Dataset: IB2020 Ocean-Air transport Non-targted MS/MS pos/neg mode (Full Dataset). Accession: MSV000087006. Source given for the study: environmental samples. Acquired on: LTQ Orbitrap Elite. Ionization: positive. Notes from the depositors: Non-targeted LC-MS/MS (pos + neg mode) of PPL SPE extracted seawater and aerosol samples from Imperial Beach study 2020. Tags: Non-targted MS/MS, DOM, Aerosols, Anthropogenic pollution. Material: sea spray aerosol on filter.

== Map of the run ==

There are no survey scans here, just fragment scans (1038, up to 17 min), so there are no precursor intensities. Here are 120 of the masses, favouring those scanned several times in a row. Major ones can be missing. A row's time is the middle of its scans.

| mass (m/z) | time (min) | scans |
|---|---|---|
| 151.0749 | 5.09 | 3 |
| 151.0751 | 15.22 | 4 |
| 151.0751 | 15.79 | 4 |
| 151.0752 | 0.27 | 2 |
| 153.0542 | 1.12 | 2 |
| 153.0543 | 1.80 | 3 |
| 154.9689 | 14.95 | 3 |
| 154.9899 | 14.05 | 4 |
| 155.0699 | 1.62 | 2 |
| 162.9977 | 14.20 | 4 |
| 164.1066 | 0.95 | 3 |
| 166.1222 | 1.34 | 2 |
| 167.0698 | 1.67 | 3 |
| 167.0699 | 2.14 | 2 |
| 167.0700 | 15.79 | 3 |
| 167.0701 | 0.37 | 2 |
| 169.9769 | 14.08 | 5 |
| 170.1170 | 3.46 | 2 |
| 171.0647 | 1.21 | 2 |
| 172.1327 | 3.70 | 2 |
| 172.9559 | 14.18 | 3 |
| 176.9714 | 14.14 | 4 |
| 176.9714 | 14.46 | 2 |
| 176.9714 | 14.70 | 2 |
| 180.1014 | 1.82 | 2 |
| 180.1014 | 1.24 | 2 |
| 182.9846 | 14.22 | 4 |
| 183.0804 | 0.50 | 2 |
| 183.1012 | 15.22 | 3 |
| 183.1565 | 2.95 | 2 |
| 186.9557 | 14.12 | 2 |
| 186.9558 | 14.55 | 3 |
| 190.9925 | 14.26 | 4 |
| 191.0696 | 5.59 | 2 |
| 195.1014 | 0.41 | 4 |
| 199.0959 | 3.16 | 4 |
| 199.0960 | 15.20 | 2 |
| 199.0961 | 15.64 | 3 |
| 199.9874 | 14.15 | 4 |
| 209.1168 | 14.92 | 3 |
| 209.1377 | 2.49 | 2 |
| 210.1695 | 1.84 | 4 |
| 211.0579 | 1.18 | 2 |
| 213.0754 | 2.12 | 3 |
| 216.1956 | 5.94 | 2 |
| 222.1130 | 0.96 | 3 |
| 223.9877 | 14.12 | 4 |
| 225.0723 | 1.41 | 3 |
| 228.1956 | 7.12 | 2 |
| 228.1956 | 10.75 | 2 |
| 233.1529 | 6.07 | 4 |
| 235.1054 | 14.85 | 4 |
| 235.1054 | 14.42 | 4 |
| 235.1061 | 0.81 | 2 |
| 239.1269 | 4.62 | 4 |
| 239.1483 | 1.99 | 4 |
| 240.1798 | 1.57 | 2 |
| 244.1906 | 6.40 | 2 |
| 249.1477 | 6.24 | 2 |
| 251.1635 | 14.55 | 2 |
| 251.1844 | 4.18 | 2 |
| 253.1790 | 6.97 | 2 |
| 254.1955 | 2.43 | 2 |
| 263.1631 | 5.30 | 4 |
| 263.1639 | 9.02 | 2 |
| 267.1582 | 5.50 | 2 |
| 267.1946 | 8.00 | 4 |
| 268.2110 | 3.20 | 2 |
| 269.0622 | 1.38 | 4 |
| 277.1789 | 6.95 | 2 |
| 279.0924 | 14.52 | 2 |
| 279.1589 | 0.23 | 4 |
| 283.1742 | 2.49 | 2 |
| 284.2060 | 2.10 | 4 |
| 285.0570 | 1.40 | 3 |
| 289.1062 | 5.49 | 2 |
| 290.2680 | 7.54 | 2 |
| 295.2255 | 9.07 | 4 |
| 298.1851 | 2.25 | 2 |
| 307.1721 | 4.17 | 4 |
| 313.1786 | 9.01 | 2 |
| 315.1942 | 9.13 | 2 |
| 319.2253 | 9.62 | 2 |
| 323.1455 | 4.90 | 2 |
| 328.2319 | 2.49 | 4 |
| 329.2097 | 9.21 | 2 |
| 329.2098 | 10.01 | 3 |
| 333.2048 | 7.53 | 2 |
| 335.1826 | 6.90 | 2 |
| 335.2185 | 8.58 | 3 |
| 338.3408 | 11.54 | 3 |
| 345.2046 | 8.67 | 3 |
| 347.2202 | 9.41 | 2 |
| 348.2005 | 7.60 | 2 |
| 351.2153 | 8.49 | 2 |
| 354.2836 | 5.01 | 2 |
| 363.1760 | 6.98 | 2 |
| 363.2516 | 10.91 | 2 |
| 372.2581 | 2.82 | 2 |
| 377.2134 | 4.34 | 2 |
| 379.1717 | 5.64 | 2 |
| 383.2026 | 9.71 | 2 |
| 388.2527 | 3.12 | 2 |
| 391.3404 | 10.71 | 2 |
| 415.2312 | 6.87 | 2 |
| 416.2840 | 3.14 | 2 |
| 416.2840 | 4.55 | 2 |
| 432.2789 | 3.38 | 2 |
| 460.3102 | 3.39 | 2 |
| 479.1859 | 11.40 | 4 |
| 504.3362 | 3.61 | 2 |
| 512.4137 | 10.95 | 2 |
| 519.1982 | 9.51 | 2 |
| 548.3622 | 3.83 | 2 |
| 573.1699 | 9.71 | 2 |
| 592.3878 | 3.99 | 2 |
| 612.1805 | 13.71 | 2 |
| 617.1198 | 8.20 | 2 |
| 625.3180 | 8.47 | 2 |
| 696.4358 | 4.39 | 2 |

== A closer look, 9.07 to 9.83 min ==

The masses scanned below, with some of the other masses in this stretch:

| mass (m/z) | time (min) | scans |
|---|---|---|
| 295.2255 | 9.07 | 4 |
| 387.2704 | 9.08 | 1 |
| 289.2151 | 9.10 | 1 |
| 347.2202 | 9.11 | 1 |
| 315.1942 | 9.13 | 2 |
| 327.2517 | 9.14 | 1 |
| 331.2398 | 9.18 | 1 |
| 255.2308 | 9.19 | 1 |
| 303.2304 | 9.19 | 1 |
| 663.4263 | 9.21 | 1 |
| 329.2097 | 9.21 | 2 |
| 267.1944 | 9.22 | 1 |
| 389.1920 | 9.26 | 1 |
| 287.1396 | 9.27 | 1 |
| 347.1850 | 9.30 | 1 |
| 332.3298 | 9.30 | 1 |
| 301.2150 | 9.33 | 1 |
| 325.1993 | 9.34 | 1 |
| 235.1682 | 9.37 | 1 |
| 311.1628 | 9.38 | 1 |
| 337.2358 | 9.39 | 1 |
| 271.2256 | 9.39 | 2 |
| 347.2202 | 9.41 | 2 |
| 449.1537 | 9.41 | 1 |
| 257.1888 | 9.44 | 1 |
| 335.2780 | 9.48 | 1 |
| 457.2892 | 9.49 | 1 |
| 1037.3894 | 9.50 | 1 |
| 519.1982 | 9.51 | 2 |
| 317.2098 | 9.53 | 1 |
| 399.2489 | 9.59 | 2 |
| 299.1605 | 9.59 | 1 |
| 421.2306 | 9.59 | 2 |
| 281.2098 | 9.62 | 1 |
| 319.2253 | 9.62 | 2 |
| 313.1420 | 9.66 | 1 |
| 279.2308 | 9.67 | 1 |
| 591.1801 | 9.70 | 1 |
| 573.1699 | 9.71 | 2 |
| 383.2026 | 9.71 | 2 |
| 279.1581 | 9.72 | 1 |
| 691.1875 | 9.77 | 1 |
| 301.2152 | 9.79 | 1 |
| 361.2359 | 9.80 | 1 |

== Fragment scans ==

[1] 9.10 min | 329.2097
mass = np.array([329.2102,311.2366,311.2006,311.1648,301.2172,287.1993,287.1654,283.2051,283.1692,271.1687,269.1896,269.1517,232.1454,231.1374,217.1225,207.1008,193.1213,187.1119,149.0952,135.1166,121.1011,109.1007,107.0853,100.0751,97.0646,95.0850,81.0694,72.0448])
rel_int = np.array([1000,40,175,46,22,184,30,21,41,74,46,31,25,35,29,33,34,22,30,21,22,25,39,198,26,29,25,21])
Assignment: Mass differences fit C2H2O to 287.1993, CH2O2 to 283.2051, C2H4O2 to 269.1896. Peaks explained: 287.1993 C19H27O2+, 271.1687 C18H23O2+. Composition C21H29O3+; not identified further.
Possible structures for C21H28O3 [M+H]+ (probability):
- 0.29 CCCCCc1cc(O)c2c(c1)OC(C)(C)C1=C2CC(C)CC1=O
- 0.05 CCCCCc1cc(O)c2c(c1)OC(C)(C)C1=C2C(=O)C(C)CC1
- 0.03 CCCCCc1cc(O)c2c(c1)OC(C)(C)C1=C2CC(C)(C)C1=O
- 0.63 none of these

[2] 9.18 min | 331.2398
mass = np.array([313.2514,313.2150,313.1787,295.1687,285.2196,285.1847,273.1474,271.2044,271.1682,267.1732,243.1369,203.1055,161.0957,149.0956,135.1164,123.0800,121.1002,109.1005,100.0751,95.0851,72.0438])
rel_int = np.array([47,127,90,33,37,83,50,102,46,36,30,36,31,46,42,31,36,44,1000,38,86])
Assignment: By mass alone: 100.0751 C5H10NO+, 72.0438 C3H6NO+.

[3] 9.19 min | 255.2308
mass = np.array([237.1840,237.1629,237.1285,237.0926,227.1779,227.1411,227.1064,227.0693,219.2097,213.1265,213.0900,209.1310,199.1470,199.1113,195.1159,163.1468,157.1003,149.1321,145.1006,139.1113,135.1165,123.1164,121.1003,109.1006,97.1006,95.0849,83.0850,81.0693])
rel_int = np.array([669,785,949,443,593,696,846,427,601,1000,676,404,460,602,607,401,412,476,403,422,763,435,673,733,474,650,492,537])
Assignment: Mass differences fit 2 H2O to 219.2097. Peaks explained: 219.2097 C16H27+, 135.1165 C10H15+, 121.1003 C9H13+, 109.1006 C8H13+, 95.0849 C7H11+, 81.0693 C6H9+. Tentative composition C16H31O2+.

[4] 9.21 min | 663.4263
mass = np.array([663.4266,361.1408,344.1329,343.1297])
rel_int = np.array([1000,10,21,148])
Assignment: Tentative composition C32H64NaO12+. Another ion of the same compound would help confirm this.

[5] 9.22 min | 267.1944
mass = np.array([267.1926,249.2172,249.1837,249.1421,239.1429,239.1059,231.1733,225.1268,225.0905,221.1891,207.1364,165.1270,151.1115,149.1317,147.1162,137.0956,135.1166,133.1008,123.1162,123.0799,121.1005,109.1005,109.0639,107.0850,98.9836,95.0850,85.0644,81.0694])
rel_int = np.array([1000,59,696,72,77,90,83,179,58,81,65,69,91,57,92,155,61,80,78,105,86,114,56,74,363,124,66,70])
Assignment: Mass differences fit H2O to 249.1837, 2 H2O to 231.1733, CH2O2 to 221.1891. By mass alone: 147.1162 C11H15+, 137.0956 C9H13O+, 123.0799 C8H11O+, 109.1005 C8H13+, 95.0850 C7H11+.

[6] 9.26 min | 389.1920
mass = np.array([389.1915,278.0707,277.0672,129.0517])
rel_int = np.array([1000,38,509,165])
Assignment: Assigned product ions: 277.0672 C12H14NaO6+, 129.0517 C4H10NaO3+. Composition C20H30NaO6+; not identified further.

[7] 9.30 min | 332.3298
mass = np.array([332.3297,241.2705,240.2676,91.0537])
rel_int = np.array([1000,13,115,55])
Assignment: Peaks explained: 240.2676 C16H34N+, 91.0537 C7H7+. Benzyl-dimethyl-tetradecylammonium, CCCCCCCCCCCCCC[N+](C)(C)Cc1ccccc1 or a close isomer (C23H42N, [M]+). Likely class: Benzene and substituted derivatives.

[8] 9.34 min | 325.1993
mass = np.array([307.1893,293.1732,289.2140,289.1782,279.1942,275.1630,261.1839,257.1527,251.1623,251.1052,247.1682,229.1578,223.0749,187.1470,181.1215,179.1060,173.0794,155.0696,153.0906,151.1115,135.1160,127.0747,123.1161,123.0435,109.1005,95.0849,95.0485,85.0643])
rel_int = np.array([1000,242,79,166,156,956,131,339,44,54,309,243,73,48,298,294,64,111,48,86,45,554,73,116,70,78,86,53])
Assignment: Peaks explained: 307.1893 C18H27O4+, 275.1630 C17H23O3+, 257.1527 C17H21O2+, 127.0747 C7H11O2+. Composition C18H29O5+; not identified further.

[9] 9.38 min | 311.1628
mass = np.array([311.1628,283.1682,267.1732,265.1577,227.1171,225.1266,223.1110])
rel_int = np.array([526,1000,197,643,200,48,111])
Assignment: Assigned product ions: 283.1682 C19H23O2+, 267.1732 C19H23O+, 265.1577 C19H21O+. Composition C20H23O3+; not identified further.

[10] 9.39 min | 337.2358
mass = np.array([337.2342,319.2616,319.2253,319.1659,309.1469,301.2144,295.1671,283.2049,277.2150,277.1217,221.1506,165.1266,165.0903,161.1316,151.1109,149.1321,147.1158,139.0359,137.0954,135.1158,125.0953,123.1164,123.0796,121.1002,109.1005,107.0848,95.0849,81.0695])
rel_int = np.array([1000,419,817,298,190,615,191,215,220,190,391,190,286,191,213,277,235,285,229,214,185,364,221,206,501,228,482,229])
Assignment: Peaks explained: 319.2253 C20H31O3+, 301.2144 C20H29O2+, 109.1005 C8H13+. Composition C20H33O4+; not identified further.

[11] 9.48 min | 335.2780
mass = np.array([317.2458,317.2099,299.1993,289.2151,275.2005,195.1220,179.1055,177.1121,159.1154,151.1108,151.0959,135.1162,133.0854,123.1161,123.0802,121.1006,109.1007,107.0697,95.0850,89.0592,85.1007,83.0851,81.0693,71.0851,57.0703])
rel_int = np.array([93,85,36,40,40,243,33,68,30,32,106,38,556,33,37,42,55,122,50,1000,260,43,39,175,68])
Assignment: Likely formula C18H38O5 ([M+H]+, ion C18H39O5+). Likely class: Organooxygen compounds.

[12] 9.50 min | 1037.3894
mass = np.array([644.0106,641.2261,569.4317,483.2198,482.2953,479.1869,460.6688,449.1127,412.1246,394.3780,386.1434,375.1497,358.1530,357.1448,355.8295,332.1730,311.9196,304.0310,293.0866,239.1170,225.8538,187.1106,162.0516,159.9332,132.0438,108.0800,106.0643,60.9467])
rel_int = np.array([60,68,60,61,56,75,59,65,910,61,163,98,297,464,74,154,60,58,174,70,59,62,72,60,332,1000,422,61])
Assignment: Likely formula C29H25F3N4O2 ([2M+H]+, ion C58H51F6N8O4+). Likely class: Benzene and substituted derivatives. Another ion of the same compound would help confirm this.

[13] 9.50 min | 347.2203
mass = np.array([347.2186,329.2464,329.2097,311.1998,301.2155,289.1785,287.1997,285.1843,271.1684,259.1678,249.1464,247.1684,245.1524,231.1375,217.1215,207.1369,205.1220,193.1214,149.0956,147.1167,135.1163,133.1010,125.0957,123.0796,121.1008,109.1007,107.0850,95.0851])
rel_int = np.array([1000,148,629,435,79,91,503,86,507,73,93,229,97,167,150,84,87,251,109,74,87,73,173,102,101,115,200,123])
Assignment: Assigned product ions: 329.2097 C21H29O3+, 311.1998 C21H27O2+, 287.1997 C19H27O2+, 271.1684 C18H23O2+, 247.1684 C16H23O2+, 193.1214 C12H17O2+. Composition C21H31O4+; not identified further.

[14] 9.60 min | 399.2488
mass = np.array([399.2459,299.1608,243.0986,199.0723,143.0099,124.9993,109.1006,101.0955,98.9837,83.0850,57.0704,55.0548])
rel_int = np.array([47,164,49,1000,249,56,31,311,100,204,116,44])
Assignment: Assigned product ions: 199.0723 C6H16O5P+, 143.0099 C2H8O5P+, 101.0955 C6H13O+, 83.0850 C6H11+. C18H39O7P, seen as [M+H]+. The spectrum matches Tri(butoxyethyl)phosphate, CCCCOCCOP(=O)(OCCOCCCC)OCCOCCCC (MSI level 2). Compound class: Organic acids and derivatives > Organic phosphoric acids and derivatives.

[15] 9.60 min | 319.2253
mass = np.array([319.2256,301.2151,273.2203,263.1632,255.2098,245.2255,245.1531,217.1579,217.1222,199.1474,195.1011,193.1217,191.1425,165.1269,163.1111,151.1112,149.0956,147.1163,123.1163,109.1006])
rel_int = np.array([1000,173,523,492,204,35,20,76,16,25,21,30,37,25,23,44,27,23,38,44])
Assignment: Fragments: 273.2203 C19H29O+, 263.1632 C16H23O3+, 255.2098 C19H27+. Level 3: related to the [M+H]+ ion of 7-oxo-13-epi-pimara-8,15-dien-18-oic acid, C=CC1(C)CCC2=C(C1)C(=O)CC1C(C)(C(=O)O)CCCC21C, with +H2 (+2.0157 Da). So [M+H]+ of C20H30O3. The link is tentative.

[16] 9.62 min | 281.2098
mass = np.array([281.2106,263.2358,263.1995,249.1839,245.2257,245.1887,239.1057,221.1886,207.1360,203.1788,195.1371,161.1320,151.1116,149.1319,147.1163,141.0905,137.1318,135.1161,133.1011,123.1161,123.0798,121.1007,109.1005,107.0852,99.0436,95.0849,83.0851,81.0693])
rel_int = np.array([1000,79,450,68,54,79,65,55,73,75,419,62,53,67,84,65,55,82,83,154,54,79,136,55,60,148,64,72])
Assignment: Fragments: 263.1995 C17H27O2+, 195.1371 C12H19O2+. Composition C17H29O3+; not identified further.

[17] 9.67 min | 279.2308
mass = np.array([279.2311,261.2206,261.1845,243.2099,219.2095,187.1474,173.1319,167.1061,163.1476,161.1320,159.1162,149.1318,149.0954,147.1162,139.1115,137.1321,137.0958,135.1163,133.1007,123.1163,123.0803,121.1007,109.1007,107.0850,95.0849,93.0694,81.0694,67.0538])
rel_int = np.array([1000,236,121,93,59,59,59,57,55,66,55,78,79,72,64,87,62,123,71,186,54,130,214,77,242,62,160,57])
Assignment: Neutral losses: H2O (water) to 261.2206. C18H30O2, [M+H]+: FA 18:3 or an isomer (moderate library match). The chain is known only by its carbons and double bonds. Class: fatty acid.

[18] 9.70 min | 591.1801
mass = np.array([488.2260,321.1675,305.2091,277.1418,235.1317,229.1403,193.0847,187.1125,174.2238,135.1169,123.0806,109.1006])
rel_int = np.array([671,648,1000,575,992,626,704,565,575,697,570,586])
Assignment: Tentative composition C29H25F6N4O3+. Another ion of the same compound would help confirm this.

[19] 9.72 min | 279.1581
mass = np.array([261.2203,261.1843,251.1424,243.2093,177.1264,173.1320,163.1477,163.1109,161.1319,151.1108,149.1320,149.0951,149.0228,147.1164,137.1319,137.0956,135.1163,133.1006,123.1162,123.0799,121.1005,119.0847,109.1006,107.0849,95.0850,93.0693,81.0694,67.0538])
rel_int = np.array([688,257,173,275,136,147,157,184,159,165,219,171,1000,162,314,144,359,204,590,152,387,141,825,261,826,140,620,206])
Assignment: Assigned ions: 149.0228 C8H5O3+, 95.0850 C7H11+. Likely formula C16H22O4 ([M+H]+, ion C16H23O4+).

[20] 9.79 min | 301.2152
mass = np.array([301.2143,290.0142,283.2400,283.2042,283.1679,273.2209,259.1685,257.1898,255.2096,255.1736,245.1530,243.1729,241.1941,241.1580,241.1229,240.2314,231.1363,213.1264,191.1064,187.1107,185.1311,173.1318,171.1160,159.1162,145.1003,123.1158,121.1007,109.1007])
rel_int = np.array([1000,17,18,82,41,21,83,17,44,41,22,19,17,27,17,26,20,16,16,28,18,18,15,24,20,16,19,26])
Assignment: Fragment formulas: 283.2042 C20H27O+, 259.1685 C17H23O2+, 255.2096 C19H27+. Composition C20H29O2+; not identified further.

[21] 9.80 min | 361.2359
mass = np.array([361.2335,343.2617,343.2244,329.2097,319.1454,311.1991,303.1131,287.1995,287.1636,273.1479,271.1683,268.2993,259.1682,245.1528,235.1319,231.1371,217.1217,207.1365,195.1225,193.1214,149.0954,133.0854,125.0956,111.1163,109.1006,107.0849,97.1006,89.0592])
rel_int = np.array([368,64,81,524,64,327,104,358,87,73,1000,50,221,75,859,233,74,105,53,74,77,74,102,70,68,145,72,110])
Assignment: Fragments: 329.2097 C21H29O3+, 287.1995 C19H27O2+, 271.1683 C18H23O2+, 235.1319 C14H19O3+. Composition C22H33O4+; not identified further.

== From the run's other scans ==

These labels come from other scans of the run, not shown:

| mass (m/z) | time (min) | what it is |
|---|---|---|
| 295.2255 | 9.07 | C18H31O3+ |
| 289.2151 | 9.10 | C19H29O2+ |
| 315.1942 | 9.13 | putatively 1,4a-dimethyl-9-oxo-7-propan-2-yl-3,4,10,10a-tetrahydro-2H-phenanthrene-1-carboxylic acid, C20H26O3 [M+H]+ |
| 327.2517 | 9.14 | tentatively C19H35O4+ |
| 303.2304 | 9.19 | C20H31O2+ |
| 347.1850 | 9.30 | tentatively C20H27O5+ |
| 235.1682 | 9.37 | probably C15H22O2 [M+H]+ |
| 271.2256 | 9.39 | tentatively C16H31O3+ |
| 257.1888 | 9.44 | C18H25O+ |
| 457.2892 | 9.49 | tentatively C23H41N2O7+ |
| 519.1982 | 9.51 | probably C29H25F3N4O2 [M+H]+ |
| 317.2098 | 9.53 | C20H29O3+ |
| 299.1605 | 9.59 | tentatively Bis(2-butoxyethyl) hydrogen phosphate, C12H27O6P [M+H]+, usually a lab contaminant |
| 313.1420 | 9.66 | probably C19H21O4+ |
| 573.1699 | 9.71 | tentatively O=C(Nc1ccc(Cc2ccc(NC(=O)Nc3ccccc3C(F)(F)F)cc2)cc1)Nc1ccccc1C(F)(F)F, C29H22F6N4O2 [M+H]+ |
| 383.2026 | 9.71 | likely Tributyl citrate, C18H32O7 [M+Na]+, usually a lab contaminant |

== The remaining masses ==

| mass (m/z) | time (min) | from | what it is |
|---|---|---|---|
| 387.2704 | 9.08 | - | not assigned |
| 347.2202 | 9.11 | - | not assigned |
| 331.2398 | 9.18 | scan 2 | not assigned |
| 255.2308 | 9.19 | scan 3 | tentatively C16H31O2+ |
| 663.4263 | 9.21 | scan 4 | tentatively C32H64NaO12+ |
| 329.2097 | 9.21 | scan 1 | C21H29O3+ |
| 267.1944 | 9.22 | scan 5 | not assigned |
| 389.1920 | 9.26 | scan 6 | C20H30NaO6+ |
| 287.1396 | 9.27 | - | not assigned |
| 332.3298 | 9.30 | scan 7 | Benzyl-dimethyl-tetradecylammonium or an isomer, C23H42N [M]+, usually a lab contaminant |
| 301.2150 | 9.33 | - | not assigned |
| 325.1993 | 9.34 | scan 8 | C18H29O5+ |
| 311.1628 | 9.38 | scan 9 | C20H23O3+ |
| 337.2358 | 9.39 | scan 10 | C20H33O4+ |
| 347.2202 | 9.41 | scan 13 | C21H31O4+ |
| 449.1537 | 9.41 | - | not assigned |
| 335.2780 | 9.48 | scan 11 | probably C18H38O5 [M+H]+ |
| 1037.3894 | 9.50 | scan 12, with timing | probably [2M+H]+ of the molecule that gives 519.1982 (C29H25F3N4O2) |
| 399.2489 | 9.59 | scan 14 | putatively Tri(butoxyethyl)phosphate, C18H39O7P [M+H]+, usually a lab contaminant |
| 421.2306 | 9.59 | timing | probably [M+Na]+ of the molecule that gives 399.2489 (putatively Tri(butoxyethyl)phosphate), usually a lab contaminant |
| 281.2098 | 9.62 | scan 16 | C17H29O3+ |
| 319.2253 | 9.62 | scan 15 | probably C20H30O3 [M+H]+ |
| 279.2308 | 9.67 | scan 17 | tentatively FA 18:3 or an isomer, C18H30O2 [M+H]+ |
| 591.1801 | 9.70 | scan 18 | tentatively C29H25F6N4O3+ |
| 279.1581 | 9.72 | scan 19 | probably C16H22O4 [M+H]+ |
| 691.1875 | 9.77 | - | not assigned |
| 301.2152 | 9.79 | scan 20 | C20H29O2+ |
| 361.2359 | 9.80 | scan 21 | C22H33O4+ |

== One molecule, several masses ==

- At 9.51 min, 2 masses probably come from one molecule, C29H25F3N4O2: 519.1982 [M+H]+ and 1037.3894 [2M+H]+.
- At 9.59 min, 2 masses probably come from one molecule, putatively Tri(butoxyethyl)phosphate (C18H39O7P), usually a lab contaminant: 399.2489 [M+H]+ and 421.2306 [M+Na]+.